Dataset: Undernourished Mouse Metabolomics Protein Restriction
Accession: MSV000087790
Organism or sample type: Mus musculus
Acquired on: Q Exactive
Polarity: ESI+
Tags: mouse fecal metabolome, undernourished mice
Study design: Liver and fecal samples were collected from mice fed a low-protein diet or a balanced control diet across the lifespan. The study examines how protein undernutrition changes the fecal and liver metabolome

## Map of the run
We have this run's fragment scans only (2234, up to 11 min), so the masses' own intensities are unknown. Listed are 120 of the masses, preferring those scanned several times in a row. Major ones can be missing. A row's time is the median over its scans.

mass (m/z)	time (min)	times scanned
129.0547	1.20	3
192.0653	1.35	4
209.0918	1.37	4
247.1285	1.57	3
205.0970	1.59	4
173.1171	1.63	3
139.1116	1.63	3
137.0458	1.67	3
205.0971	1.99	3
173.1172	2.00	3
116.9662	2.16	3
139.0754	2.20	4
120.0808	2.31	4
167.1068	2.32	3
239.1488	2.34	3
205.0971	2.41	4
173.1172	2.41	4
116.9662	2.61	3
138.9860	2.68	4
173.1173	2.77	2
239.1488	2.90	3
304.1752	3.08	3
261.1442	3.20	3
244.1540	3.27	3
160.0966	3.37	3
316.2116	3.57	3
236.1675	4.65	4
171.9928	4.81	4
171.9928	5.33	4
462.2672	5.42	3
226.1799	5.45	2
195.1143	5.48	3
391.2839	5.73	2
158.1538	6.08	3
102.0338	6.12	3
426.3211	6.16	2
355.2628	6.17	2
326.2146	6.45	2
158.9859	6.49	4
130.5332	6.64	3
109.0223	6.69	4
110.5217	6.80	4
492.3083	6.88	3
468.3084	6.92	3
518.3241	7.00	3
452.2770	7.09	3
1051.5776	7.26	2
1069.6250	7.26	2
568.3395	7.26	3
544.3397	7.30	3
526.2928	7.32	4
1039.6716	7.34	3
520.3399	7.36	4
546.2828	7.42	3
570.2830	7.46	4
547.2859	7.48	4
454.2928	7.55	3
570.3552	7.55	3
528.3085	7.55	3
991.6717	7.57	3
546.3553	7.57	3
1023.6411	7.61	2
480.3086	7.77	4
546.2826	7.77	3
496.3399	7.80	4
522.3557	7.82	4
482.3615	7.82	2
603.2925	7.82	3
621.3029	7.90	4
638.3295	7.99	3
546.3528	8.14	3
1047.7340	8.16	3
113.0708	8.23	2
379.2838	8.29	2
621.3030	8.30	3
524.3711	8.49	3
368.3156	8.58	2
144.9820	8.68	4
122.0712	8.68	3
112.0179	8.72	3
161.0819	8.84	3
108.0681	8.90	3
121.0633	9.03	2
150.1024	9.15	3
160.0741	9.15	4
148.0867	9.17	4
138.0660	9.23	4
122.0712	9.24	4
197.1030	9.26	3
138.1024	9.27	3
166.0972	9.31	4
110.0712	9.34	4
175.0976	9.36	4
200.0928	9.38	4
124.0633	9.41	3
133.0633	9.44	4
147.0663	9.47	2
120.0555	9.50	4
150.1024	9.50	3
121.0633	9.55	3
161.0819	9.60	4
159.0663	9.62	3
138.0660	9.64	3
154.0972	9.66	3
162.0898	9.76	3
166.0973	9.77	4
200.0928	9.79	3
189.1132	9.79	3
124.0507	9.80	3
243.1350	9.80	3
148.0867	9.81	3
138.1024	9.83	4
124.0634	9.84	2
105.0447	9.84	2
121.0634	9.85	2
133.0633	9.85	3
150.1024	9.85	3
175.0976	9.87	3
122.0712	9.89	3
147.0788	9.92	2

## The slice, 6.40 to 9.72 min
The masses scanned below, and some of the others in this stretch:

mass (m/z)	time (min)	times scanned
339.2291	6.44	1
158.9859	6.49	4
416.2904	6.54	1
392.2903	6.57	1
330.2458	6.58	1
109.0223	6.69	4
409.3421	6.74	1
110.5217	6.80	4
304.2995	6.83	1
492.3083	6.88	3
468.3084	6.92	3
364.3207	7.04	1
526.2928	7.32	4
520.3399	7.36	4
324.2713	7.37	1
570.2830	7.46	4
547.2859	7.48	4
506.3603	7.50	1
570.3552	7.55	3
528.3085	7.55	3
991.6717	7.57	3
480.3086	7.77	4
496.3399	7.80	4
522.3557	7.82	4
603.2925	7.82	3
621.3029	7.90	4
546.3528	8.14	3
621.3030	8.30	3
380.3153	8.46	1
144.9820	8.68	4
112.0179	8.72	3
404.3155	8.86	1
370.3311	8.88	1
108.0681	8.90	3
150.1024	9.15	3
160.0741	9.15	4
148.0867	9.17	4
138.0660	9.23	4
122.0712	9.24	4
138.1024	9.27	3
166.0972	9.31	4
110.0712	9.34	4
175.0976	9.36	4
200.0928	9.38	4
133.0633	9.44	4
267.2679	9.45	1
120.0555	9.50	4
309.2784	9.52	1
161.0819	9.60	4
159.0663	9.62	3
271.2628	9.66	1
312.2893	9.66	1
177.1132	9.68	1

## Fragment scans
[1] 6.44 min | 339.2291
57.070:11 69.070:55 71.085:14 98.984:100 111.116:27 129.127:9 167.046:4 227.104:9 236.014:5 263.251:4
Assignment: Fragments: 227.104 C8H20O5P+, 111.116 C8H15+, 98.984 H4O4P+, 71.085 C5H11+, 69.070 C5H9+, 57.070 C4H9+. Ion C16H36O5P+, likely [M+H]+ of C16H35O5P; structure open. (p = 0.95) Class: Organic phosphoric acids and derivatives.

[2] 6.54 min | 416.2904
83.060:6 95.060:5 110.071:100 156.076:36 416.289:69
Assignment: Fragment formulas: 156.076 C6H10N3O2+, 110.071 C5H8N3+, 83.060 C4H7N2+. Ion C24H38N3O3+, likely [M+H]+ of C24H37N3O3; structure open. (p = 0.98)

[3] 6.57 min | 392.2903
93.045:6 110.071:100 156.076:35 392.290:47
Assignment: Assigned product ions: 156.076 C6H10N3O2+, 110.071 C5H8N3+, 93.045 C5H5N2+. Ion C22H38N3O3+, likely [M+H]+ of C22H37N3O3; structure open. (p = 1.00) Class: Carboxylic acids and derivatives.

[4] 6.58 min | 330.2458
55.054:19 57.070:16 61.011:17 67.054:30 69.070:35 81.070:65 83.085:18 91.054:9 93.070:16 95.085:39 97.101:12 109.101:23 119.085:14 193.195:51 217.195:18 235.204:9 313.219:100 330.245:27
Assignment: Formula only (level 4): C18H35NO2S, [M+H]+.

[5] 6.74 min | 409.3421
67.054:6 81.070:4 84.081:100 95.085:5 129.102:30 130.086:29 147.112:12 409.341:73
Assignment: Assigned ions: 147.112 C6H15N2O2+, 130.086 C6H12NO2+, 129.102 C6H13N2O+, 95.085 C7H11+, 84.081 C5H10N+, 67.054 C5H7+. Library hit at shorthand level: FA 18:2 amide of lysine | C24H44N2O3 | [M+H]+. Double-bond position and branching are not determined. Belongs to N-acyl amide.

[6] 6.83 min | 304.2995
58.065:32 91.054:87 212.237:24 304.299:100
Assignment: Fragments: 212.237 C14H30N+, 91.054 C7H7+, 58.065 C3H8N+. The ion is C21H38N+. (p = 1.00) Class: Benzene and substituted derivatives.

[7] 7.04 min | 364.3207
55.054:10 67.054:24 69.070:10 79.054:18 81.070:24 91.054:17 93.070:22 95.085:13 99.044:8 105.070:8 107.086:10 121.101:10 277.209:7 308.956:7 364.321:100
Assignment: Assigned product ions: 93.070 C7H9+, 81.070 C6H9+, 79.054 C6H7+, 67.054 C5H7+. Ion C23H42NO2+, likely [M]+ of C23H42NO2; structure open. (p = 0.91) Class: Organonitrogen compounds.

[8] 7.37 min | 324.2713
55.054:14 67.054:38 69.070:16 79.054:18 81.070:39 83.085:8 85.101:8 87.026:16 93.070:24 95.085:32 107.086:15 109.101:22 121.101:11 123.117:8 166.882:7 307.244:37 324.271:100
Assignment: Fragments: 307.244 C20H35S+, 81.070 C6H9+, 67.054 C5H7+. C20H38NS+ fits the precursor's mass; [M+H]+ of C20H37NS. Structure not assigned.

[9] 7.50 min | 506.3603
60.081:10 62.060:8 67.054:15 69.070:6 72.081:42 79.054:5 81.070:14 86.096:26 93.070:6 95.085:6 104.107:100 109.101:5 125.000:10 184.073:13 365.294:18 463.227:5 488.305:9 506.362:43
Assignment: Fragments: 184.073 C5H15NO4P+, 104.107 C5H14NO+, 86.096 C5H12N+, 81.070 C6H9+, 72.081 C4H10N+, 67.054 C5H7+. Ion C26H53NO6P+, likely [M+H]+ of C26H52NO6P; structure open. (p = 0.81) Class: Glycerophospholipids.

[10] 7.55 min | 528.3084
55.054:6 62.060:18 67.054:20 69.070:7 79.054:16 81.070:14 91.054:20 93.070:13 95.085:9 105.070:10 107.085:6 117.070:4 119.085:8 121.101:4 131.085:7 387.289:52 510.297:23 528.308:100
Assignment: Assigned ions: 510.297 C27H45NO6P+, 387.289 C25H39O3+, 91.054 C7H7+, 79.054 C6H7+, 67.054 C5H7+, 62.060 C2H8NO+. lysophosphatidylethanolamine; LPE 22:5; C27H46NO7P; [M+H]+.

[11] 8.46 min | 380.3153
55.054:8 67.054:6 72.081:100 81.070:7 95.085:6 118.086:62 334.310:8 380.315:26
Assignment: Fragments: 334.310 C22H40NO+, 118.086 C5H12NO2+, 72.081 C4H10N+, 55.054 C4H7+. Ion C23H42NO3+, likely [M+H]+ of C23H41NO3; structure open. (p = 0.97) Class: Carboxylic acids and derivatives.

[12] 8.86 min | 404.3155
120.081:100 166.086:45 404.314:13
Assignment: Fragment formulas: 166.086 C9H12NO2+, 120.081 C8H10N+. [M+H]+ of Phe-C16:0 (C25H41NO3); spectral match. CCCCCCCCCCCCCCCC(=O)NC(Cc1ccccc1)C(=O)O Could also be FA 16:0 amide of phenylalanine.

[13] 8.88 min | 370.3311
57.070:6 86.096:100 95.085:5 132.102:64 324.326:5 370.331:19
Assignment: Assigned product ions: 132.102 C6H14NO2+, 86.096 C5H12N+, 57.070 C4H9+. Ion C22H44NO3+, likely [M+H]+ of C22H43NO3; structure open. (p = 1.00) Class: Carboxylic acids and derivatives.

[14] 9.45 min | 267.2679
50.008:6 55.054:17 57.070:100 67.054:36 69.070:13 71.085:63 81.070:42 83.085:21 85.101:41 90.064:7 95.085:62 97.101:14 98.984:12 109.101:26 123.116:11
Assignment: Fragments: 71.085 C5H11+, 57.070 C4H9+. The ion is C18H35O+. (p = 1.00) Class: Fatty Acyls.

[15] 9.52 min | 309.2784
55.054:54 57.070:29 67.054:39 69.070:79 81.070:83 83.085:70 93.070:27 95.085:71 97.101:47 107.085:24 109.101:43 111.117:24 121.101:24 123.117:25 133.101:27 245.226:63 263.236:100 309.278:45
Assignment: Assigned ions: 263.236 C18H31O+, 81.070 C6H9+. Ion C20H37O2+, likely [M+H]+ of C20H36O2; structure open. (p = 0.70) Class: Fatty Acyls.

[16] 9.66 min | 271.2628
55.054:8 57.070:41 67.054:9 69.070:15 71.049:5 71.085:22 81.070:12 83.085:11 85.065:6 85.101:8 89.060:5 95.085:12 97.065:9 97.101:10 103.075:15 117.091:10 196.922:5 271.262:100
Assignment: Assigned product ions: 103.075 C5H11O2+, 71.085 C5H11+, 69.070 C5H9+, 57.070 C4H9+. The ion is C17H35O2+. (p = 1.00) Class: Fatty Acyls.

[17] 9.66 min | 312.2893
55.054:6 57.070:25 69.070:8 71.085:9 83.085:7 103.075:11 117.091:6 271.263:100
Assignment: Assigned product ions: 271.263 C17H35O2+, 103.075 C5H11O2+, 57.070 C4H9+. Best ion formula, uncertain: C19H38NO2+. (p = 0.75)

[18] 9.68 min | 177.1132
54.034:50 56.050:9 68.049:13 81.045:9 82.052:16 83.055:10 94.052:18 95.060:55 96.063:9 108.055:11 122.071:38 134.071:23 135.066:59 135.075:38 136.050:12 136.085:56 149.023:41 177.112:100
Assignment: Assigned ions: 135.066 C6H7N4+, 122.071 C6H8N3+, 95.060 C5H7N2+, 54.034 C3H4N+. The ion is C9H13N4+. (p = 0.91)

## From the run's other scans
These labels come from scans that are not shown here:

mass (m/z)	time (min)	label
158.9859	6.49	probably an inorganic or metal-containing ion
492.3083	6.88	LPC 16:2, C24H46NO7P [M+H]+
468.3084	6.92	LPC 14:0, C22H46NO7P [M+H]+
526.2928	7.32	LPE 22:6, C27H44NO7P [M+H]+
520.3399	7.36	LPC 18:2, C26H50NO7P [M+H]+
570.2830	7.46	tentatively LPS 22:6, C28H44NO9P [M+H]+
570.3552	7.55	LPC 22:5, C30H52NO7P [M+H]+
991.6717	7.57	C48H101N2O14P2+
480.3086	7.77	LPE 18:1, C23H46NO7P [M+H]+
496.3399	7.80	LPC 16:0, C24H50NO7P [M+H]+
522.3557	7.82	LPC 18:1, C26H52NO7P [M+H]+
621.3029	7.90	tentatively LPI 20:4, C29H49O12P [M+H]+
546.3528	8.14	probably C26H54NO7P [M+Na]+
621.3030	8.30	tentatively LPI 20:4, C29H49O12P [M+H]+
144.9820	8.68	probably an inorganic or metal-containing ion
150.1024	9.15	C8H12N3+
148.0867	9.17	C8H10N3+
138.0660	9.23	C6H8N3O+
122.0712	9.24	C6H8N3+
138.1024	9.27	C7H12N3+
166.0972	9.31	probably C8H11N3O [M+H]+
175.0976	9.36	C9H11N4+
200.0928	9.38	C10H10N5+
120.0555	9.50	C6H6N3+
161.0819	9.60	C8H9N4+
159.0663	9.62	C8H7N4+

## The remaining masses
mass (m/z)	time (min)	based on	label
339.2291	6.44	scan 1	probably C16H35O5P [M+H]+
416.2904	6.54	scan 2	probably C24H37N3O3 [M+H]+
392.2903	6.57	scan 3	probably C22H37N3O3 [M+H]+
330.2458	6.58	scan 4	probably C18H35NO2S [M+H]+
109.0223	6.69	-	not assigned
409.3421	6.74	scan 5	putatively FA 18:2 amide of lysine, C24H44N2O3 [M+H]+
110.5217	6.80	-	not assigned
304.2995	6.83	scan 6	C21H38N+
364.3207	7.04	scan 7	probably C23H42NO2 [M]+
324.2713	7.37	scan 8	probably C20H37NS [M+H]+
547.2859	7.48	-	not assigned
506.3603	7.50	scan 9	probably C26H52NO6P [M+H]+
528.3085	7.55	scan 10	LPE 22:5, C27H46NO7P [M+H]+
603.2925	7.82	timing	probably [M+H-H2O]+ of the molecule that gives 621.3029 (tentatively LPI 20:4)
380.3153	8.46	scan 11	probably C23H41NO3 [M+H]+
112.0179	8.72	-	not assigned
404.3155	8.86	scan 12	putatively Phe-C16:0 or an isomer, C25H41NO3 [M+H]+
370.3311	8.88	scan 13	probably C22H43NO3 [M+H]+
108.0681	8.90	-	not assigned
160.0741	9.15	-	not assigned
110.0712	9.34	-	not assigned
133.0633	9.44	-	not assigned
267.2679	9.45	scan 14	C18H35O+
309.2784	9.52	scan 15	probably C20H36O2 [M+H]+
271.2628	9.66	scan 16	C17H35O2+
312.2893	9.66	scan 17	tentatively C19H38NO2+
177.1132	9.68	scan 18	C9H13N4+

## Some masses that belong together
- At 7.90 min, 2 masses probably come from one molecule, tentatively LPI 20:4 (C29H49O12P): 621.3029 [M+H]+ and 603.2925 [M+H-H2O]+.